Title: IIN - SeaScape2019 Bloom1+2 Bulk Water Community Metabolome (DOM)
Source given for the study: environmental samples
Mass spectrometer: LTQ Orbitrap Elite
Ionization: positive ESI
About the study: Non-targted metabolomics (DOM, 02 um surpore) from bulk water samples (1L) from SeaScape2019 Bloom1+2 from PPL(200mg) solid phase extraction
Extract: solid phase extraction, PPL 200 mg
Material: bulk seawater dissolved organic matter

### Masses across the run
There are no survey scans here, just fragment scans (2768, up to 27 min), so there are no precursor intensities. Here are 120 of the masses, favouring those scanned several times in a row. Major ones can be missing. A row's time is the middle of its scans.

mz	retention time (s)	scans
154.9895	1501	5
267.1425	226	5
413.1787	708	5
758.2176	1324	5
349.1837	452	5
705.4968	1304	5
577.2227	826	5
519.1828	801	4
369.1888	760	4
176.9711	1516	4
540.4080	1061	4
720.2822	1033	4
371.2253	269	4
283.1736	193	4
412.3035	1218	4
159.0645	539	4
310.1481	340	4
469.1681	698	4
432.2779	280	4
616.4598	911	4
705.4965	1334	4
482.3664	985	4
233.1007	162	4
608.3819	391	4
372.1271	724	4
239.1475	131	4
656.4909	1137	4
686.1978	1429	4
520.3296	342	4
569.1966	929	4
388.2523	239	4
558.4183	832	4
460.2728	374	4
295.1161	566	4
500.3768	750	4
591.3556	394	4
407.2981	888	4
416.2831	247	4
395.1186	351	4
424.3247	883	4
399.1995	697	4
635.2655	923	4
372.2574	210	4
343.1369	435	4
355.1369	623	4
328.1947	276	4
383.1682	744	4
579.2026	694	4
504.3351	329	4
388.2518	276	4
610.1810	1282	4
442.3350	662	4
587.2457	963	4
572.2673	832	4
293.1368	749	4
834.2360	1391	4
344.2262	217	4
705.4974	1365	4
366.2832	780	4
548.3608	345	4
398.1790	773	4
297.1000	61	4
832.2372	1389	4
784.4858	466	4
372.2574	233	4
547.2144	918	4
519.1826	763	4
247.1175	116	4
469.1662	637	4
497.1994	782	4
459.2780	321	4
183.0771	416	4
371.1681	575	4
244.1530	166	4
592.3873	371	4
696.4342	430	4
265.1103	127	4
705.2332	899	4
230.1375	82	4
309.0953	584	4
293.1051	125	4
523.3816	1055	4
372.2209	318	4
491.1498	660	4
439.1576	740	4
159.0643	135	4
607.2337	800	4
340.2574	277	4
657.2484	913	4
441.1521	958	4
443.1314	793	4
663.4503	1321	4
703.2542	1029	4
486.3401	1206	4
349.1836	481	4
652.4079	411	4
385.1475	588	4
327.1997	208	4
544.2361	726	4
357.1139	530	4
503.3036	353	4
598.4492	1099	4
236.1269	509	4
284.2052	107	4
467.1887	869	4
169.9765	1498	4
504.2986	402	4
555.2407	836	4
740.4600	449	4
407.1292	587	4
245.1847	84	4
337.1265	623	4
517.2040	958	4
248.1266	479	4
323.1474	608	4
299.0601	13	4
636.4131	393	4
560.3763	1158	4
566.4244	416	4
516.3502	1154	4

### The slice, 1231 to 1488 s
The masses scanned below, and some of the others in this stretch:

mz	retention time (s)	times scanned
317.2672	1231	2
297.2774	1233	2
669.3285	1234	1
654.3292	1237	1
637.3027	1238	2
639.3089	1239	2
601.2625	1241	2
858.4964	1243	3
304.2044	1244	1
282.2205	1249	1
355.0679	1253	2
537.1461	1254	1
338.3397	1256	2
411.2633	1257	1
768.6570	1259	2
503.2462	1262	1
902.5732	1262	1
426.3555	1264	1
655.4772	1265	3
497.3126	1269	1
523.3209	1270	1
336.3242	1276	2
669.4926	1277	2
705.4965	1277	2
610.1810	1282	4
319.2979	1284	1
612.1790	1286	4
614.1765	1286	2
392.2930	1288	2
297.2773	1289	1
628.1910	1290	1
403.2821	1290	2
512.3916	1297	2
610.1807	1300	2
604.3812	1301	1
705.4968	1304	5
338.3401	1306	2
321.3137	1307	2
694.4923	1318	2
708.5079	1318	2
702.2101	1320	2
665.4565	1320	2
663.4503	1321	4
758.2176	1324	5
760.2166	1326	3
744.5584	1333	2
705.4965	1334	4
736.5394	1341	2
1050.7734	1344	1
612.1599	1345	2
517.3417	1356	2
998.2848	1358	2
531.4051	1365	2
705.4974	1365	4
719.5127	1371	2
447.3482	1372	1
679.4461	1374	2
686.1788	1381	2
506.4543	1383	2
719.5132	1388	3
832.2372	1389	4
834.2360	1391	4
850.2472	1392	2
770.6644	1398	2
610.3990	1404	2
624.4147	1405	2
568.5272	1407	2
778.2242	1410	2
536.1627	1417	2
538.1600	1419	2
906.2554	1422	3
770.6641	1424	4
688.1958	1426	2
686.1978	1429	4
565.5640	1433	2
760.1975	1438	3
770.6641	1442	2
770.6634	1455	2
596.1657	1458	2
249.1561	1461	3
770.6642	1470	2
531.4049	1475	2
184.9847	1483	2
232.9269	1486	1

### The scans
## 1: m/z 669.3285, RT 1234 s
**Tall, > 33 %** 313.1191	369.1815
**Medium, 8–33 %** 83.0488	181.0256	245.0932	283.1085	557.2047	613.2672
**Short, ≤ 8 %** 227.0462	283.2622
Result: Ion formula probably C34H55O9P2+. The call may need more than this one scan.
Candidates for C34H54O9P2 [M+H]+, with the chance of each: COP(=O)(OCC1(CO)COP(=O)(Oc2ccc(C(C)(C)C)cc2C(C)(C)C)OC1)Oc1ccc(C(C)(C)C)cc1C(C)(C)C (in silico) 0.12; not listed 0.88
Peaks: m/z 83.0488 C5H7O+; m/z 181.0256 C5H10O5P+; m/z 227.0462 C10H12O4P+; m/z 245.0932 C11H18O4P+; m/z 283.1085 C14H20O4P+; m/z 283.2622 C18H35O2+; m/z 313.1191 C15H22O5P+; m/z 369.1815 C19H30O5P+; m/z 557.2047 C26H39O9P2+ loss of C8H16; m/z 613.2672 C30H47O9P2+ loss of C4H8

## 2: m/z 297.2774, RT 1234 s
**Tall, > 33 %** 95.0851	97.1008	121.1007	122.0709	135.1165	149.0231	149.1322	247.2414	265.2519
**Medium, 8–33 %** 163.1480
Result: A weak lead: FA 18:1 methyl ester, C19H36O2, [M+H]+.
Peaks: m/z 95.0851 C7H11+; m/z 97.1008 C7H13+; m/z 121.1007 C9H13+; m/z 135.1165 C10H15+; m/z 149.1322 C11H17+; m/z 163.1480 C12H19+; m/z 247.2414 C18H31+; m/z 265.2519 C18H33O+ loss of CH4O

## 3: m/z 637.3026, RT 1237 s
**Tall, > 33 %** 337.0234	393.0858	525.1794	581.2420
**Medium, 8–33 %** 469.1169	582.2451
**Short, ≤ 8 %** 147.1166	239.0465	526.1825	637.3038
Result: Ion formula probably C33H51O8P2+.
Candidates for C33H50O8P2 [M+H]+, with the chance of each: CC(C)(C)c1ccc(OP2(=O)OCC3(CO2)COP(=O)(Oc2ccc(C(C)(C)C)cc2C(C)(C)C)OC3)c(C(C)(C)C)c1 0.47; not listed 0.53
Peaks: m/z 147.1166 C11H15+; m/z 239.0465 C11H12O4P+; m/z 337.0234 C11H15O8P2+; m/z 393.0858 C15H23O8P2+; m/z 469.1169 C21H27O8P2+ loss of C12H24; m/z 525.1794 C25H35O8P2+ loss of C8H16; m/z 581.2420 C29H43O8P2+ loss of C4H8; m/z 637.3038 precursor

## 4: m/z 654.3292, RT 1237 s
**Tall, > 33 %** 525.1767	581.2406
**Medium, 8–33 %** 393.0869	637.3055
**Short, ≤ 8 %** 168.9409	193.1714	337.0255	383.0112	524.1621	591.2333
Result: Ion formula probably C33H54NO8P2+.
Candidates for C33H50O8P2 [M+NH4]+, with the chance of each: CC(C)(C)c1ccc(OP2(=O)OCC3(CO2)COP(=O)(Oc2ccc(C(C)(C)C)cc2C(C)(C)C)OC3)c(C(C)(C)C)c1 0.33; not listed 0.67
Peaks: m/z 337.0255 C18H10O5P+; m/z 393.0869 C18H21NO5P2+•; m/z 525.1767 C25H35O8P2+ loss of C8H19N; m/z 581.2406 C29H43O8P2+ loss of C4H11N; m/z 637.3055 C33H51O8P2+ loss of NH3

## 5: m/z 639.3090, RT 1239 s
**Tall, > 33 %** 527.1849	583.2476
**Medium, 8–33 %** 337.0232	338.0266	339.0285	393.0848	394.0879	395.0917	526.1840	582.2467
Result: Ion formula probably C33H51O8P2+. The selected precursor is its M+2 isotope peak.

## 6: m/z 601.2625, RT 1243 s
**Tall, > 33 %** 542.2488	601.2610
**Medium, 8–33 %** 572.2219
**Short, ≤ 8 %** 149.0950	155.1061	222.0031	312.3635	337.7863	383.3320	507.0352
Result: Small ions: 155.1061 C9H15O2+. Formula: undetermined. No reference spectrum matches.

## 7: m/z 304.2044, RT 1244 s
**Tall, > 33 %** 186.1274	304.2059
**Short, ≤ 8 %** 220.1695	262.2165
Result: Formula candidates: C22H26N+ 0.79. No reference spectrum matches.

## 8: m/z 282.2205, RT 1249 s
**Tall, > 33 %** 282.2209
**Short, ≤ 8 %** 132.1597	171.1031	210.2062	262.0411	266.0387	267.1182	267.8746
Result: Ion formula probably C20H28N+. A better scan would help confirm this.

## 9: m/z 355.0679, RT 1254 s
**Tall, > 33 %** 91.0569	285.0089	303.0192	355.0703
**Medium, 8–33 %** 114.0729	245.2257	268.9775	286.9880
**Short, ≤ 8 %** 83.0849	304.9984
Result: Likely siloxane background ion. A better scan would help confirm this.

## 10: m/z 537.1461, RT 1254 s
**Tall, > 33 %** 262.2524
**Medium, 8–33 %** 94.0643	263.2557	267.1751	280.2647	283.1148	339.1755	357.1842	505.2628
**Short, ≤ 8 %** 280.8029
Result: Small ions: 94.0643 C6H8N+. Formula: undetermined. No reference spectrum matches.

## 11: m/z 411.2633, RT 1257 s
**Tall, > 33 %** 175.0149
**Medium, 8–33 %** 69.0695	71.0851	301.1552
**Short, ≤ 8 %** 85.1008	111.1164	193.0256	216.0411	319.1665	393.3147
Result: Small ions: 85.1008 C6H13+, 71.0851 C5H11+, 69.0695 C5H9+. Formula candidates: C23H40O4P+ 0.14. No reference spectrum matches.

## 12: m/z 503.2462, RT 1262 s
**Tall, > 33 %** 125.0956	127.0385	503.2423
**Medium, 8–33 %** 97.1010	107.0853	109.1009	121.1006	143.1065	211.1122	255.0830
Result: Ion formula probably C24H39O11+.
Peaks: m/z 97.1010 C7H13+; m/z 107.0853 C8H11+; m/z 109.1009 C8H13+; m/z 121.1006 C9H13+; m/z 125.0956 C8H13O+; m/z 127.0385 C6H7O3+; m/z 143.1065 C8H15O2+; m/z 503.2423 precursor

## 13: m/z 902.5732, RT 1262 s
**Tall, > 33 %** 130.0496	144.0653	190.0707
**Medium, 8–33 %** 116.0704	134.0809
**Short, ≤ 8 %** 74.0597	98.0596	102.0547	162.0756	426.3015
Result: Small ions: 162.0756 C6H12NO4+, 144.0653 C6H10NO3+, 134.0809 C5H12NO3+, 130.0496 C5H8NO3+, 116.0704 C5H10NO2+. Formula: undetermined. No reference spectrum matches.

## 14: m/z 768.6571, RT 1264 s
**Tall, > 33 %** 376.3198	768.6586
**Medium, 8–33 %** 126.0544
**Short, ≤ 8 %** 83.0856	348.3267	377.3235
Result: Ion formula probably C48H86N3O4+.
Peaks: m/z 126.0544 C6H8NO2+; m/z 376.3198 C24H42NO2+; m/z 768.6586 precursor

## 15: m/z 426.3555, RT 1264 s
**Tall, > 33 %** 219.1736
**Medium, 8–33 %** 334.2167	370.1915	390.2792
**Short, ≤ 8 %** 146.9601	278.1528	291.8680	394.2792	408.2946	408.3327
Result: Ion formula probably C25H48NO4+.
Peaks: m/z 219.1736 C15H23O+

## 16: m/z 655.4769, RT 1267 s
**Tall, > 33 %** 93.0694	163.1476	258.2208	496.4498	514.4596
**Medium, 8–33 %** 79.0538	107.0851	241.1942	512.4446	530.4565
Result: Likely formula C36H67N2O6P ([M+H]+, ion C36H68N2O6P+).
Peaks: m/z 79.0538 C6H7+; m/z 93.0694 C7H9+; m/z 107.0851 C8H11+; m/z 163.1476 C12H19+; m/z 241.1942 C18H25+; m/z 258.2208 C18H28N+; m/z 496.4498 C34H58NO+; m/z 512.4446 C34H58NO2+; m/z 514.4596 C34H60NO2+ loss of C2H8NO4P; m/z 530.4565 C34H60NO3+ loss of C2H8NO3P

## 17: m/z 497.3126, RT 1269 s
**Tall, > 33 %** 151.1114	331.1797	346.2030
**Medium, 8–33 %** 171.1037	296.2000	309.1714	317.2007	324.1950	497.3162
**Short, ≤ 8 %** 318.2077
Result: Small ions: 151.1114 C10H15O+. Formula candidates: C33H41N2O2+ 0.17. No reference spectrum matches.

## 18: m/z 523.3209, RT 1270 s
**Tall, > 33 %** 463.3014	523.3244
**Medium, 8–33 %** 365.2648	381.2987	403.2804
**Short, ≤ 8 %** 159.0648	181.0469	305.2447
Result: Likely formula C27H48O8 ([M+Na]+, ion C27H48NaO8+).
Peaks: m/z 159.0648 C7H11O4+; m/z 181.0469 C7H10NaO4+; m/z 365.2648 C20H38NaO4+ loss of C7H10O4; m/z 381.2987 C23H41O4+ loss of C4H7NaO4; m/z 403.2804 C23H40NaO4+ loss of C4H8O4; m/z 463.3014 C25H44NaO6+ loss of C2H4O2; m/z 523.3244 precursor

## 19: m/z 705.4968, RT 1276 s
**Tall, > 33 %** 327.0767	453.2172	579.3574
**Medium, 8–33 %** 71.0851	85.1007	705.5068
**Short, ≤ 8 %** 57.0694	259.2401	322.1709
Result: Ion formula probably C45H70O4P+.
Candidates for C45H69O4P [M+H]+, with the chance of each: tris(2-nonylphenyl) phosphate, CCCCCCCCCc1ccccc1OP(=O)(Oc1ccccc1CCCCCCCCC)Oc1ccccc1CCCCCCCCC 0.09; tris[2-(7-methyloctyl)phenyl] phosphate, CC(C)CCCCCCc1ccccc1OP(=O)(Oc1ccccc1CCCCCCC(C)C)Oc1ccccc1CCCCCCC(C)C 0.07; tris(4-nonylphenyl) phosphate, CCCCCCCCCc1ccc(OP(=O)(Oc2ccc(CCCCCCCCC)cc2)Oc2ccc(CCCCCCCCC)cc2)cc1 0.07; CCCCCCC(C)(C)c1ccc(OP(=O)(Oc2ccc(C(C)(C)CCCCCC)cc2)Oc2ccc(C(C)(C)CCCCCC)cc2)cc1 (in silico) 0.04; not listed 0.73
Peaks: m/z 71.0851 C5H11+; m/z 85.1007 C6H13+; m/z 327.0767 C18H16O4P+; m/z 453.2172 C27H34O4P+; m/z 579.3574 C36H52O4P+ loss of C9H18; m/z 705.5068 precursor

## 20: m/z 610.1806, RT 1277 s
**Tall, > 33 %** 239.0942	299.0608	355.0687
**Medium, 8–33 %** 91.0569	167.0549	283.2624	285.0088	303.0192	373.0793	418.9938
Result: Likely siloxane background ion.

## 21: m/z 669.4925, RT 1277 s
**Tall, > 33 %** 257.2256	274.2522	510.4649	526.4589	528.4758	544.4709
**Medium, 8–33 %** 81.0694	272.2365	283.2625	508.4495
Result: Likely the lipid PE-Cer 35:4;O2 (C37H69N2O6P, [M+H]+).
Peaks: m/z 81.0694 C6H9+; m/z 257.2256 C19H29+; m/z 272.2365 C19H30N+; m/z 274.2522 C19H32N+; m/z 283.2625 C18H35O2+; m/z 508.4495 C35H58NO+; m/z 510.4649 C35H60NO+; m/z 526.4589 C35H60NO2+; m/z 528.4758 C35H62NO2+ loss of C2H8NO4P; m/z 544.4709 C35H62NO3+ loss of C2H8NO3P

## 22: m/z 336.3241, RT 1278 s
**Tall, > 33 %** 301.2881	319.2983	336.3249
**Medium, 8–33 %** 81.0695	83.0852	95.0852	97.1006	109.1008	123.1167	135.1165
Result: A weak lead: FA 22:2 amide, C22H41NO, [M+H]+.
Peaks: m/z 81.0695 C6H9+; m/z 83.0852 C6H11+; m/z 95.0852 C7H11+; m/z 97.1006 C7H13+; m/z 109.1008 C8H13+; m/z 123.1167 C9H15+; m/z 135.1165 C10H15+; m/z 301.2881 C22H37+ loss of H2O + NH3; m/z 319.2983 C22H39O+ loss of NH3; m/z 336.3249 precursor

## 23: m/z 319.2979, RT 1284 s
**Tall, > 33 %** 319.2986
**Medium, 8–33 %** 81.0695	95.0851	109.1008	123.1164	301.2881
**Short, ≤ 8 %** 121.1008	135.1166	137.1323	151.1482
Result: Likely formula C22H40O2 ([M+H-H2O]+, ion C22H39O+).
Peaks: m/z 81.0695 C6H9+; m/z 95.0851 C7H11+; m/z 109.1008 C8H13+; m/z 121.1008 C9H13+ loss of C13H26O; m/z 123.1164 C9H15+ loss of C13H24O; m/z 135.1166 C10H15+ loss of C12H24O; m/z 137.1323 C10H17+ loss of C12H22O; m/z 151.1482 C11H19+ loss of C11H20O; m/z 301.2881 C22H37+ loss of H2O; m/z 319.2986 precursor

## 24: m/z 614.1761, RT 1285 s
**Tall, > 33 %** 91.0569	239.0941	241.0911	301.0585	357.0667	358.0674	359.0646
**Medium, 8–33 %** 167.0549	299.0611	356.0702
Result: Formula: undetermined. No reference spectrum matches.

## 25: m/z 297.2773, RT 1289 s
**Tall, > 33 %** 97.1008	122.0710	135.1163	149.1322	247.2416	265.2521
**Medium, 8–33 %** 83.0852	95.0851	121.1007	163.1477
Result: A weak lead: FA 18:1 methyl ester, C19H36O2, [M+H]+.
Peaks: m/z 83.0852 C6H11+; m/z 95.0851 C7H11+; m/z 97.1008 C7H13+; m/z 121.1007 C9H13+; m/z 135.1163 C10H15+; m/z 149.1322 C11H17+; m/z 163.1477 C12H19+; m/z 247.2416 C18H31+; m/z 265.2521 C18H33O+ loss of CH4O

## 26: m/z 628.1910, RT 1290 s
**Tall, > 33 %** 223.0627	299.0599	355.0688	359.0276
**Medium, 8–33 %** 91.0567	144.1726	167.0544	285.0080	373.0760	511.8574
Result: Likely siloxane background ion.

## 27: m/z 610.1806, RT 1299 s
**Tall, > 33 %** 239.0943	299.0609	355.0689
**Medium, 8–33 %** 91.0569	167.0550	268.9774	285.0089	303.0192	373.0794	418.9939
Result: Likely siloxane background ion.

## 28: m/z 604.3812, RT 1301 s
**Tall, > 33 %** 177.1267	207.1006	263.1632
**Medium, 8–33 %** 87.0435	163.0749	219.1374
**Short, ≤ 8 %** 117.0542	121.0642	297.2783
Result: Likely Cc1cc(CCC(=O)OCCOCCOCCOC(=O)CCc2cc(C)c(O)c(C(C)(C)C)c2)cc(C(C)(C)C)c1O (C34H50O8, [M+NH4]+). Class: Benzene and substituted derivatives.
Candidates for C34H50O8 [M+NH4]+, with the chance of each: Cc1cc(CCC(=O)OCCOCCOCCOC(=O)CCc2cc(C)c(O)c(C(C)(C)C)c2)cc(C(C)(C)C)c1O 0.84; not listed 0.16
Peaks: m/z 87.0435 C4H7O2+; m/z 121.0642 C8H9O+; m/z 163.0749 C10H11O2+; m/z 177.1267 C12H17O+ (*Cc1cc(C)c(O)c(C(C)(C)C)c1); m/z 207.1006 C12H15O3+; m/z 219.1374 C14H19O2+ (*C(=O)CCc1cc(C)c(O)c(C(C)(C)C)c1); m/z 263.1632 C16H23O3+ (*CCOC(=O)CCc1cc(C)c(O)c(C(C)(C)C)c1)

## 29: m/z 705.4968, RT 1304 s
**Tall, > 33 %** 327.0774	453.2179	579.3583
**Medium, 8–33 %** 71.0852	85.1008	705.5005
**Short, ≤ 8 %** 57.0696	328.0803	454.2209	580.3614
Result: Ion formula probably C45H70O4P+. Class: Organic phosphoric acids and derivatives.
Candidates for C45H69O4P [M+H]+, with the chance of each: tris(2-nonylphenyl) phosphate, CCCCCCCCCc1ccccc1OP(=O)(Oc1ccccc1CCCCCCCCC)Oc1ccccc1CCCCCCCCC 0.09; tris[2-(7-methyloctyl)phenyl] phosphate, CC(C)CCCCCCc1ccccc1OP(=O)(Oc1ccccc1CCCCCCC(C)C)Oc1ccccc1CCCCCCC(C)C 0.07; tris(4-nonylphenyl) phosphate, CCCCCCCCCc1ccc(OP(=O)(Oc2ccc(CCCCCCCCC)cc2)Oc2ccc(CCCCCCCCC)cc2)cc1 0.07; CCCCCCC(C)(C)c1ccc(OP(=O)(Oc2ccc(C(C)(C)CCCCCC)cc2)Oc2ccc(C(C)(C)CCCCCC)cc2)cc1 (in silico) 0.04; not listed 0.73
Peaks: m/z 71.0852 C5H11+; m/z 85.1008 C6H13+; m/z 327.0774 C18H16O4P+; m/z 453.2179 C27H34O4P+; m/z 579.3583 C36H52O4P+ loss of C9H18; m/z 705.5005 precursor

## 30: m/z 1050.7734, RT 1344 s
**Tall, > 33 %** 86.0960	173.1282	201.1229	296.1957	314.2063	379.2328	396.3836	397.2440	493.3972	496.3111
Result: Small ions: 173.1282 C8H17N2O2+, 86.0960 C5H12N+. Formula: undetermined. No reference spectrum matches.

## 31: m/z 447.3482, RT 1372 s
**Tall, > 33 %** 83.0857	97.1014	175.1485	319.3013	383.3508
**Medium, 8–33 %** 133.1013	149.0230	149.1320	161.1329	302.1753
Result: Small ions: 149.1320 C11H17+, 133.1013 C10H13+, 83.0857 C6H11+. Formula: undetermined. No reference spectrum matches.

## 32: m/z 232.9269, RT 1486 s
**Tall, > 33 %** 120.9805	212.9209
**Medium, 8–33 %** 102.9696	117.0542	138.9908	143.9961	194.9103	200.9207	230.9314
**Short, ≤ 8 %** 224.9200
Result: Likely inorganic or metal-containing ion.

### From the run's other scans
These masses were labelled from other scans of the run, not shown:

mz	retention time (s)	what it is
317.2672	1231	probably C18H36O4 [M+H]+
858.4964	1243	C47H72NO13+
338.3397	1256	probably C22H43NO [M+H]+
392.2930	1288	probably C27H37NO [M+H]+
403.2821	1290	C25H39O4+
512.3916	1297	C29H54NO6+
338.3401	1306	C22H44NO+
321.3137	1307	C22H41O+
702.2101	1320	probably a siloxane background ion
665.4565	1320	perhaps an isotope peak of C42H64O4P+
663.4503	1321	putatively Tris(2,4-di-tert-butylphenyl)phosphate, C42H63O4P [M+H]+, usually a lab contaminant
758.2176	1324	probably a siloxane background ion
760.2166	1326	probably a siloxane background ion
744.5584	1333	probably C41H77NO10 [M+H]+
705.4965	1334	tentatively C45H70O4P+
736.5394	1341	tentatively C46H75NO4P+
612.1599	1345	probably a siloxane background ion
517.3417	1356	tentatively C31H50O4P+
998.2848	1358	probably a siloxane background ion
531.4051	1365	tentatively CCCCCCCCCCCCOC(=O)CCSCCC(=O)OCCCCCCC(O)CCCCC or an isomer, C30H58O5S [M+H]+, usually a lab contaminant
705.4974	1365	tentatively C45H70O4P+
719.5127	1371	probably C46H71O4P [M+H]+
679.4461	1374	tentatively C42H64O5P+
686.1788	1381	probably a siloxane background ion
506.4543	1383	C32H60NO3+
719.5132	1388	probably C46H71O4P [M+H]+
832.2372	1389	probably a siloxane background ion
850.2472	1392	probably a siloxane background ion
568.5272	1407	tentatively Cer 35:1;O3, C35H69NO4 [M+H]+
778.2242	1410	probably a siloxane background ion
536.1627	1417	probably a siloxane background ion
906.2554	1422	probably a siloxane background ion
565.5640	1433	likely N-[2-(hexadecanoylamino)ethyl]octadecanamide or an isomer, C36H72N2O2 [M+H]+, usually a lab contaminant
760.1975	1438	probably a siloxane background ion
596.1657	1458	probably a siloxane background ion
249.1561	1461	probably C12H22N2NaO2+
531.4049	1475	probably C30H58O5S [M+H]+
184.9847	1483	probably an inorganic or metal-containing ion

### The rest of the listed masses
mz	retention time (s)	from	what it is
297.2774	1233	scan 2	tentatively FA 18:1 methyl ester, C19H36O2 [M+H]+
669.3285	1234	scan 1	tentatively C34H55O9P2+
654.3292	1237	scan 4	tentatively C33H54NO8P2+
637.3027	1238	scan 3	tentatively C33H51O8P2+
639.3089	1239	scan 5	perhaps an isotope peak of C33H51O8P2+
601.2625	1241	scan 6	unassigned
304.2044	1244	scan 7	unassigned
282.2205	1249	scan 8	tentatively C20H28N+
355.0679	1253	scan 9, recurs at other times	probably a siloxane background ion (perhaps background, or a peak's tail)
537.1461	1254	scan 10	unassigned
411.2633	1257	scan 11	unassigned
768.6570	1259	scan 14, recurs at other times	tentatively C48H86N3O4+ (perhaps background, or a peak's tail)
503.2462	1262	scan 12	tentatively C24H39O11+
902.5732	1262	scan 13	unassigned
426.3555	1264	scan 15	tentatively C25H48NO4+
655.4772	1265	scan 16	probably C36H67N2O6P [M+H]+
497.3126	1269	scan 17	unassigned
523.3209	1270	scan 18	probably C27H48O8 [M+Na]+
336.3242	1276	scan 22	tentatively FA 22:2 amide, C22H41NO [M+H]+, usually a lab contaminant
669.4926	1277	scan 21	likely PE-Cer 35:4;O2, C37H69N2O6P [M+H]+
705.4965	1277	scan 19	tentatively C45H70O4P+
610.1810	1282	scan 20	probably a siloxane background ion
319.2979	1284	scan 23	probably C22H40O2 [M+H-H2O]+
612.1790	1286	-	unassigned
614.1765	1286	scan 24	unassigned
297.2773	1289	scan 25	tentatively FA 18:1 methyl ester, C19H36O2 [M+H]+
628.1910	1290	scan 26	probably a siloxane background ion
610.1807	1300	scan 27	probably a siloxane background ion
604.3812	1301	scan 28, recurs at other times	likely Cc1cc(CCC(=O)OCCOCCOCCOC(=O)CCc2cc(C)c(O)c(C(C)(C)C)c2)cc(C(C)(C)C)c1O, C34H50O8 [M+NH4]+, usually a lab contaminant (perhaps background, or a peak's tail)
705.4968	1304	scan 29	tentatively C45H70O4P+
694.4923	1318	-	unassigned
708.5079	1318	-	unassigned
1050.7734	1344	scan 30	unassigned
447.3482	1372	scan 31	unassigned
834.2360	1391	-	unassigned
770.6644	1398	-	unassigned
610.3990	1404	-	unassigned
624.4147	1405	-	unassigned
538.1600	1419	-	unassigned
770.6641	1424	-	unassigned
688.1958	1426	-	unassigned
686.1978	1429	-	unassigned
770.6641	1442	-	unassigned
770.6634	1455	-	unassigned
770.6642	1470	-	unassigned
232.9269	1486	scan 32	probably an inorganic or metal-containing ion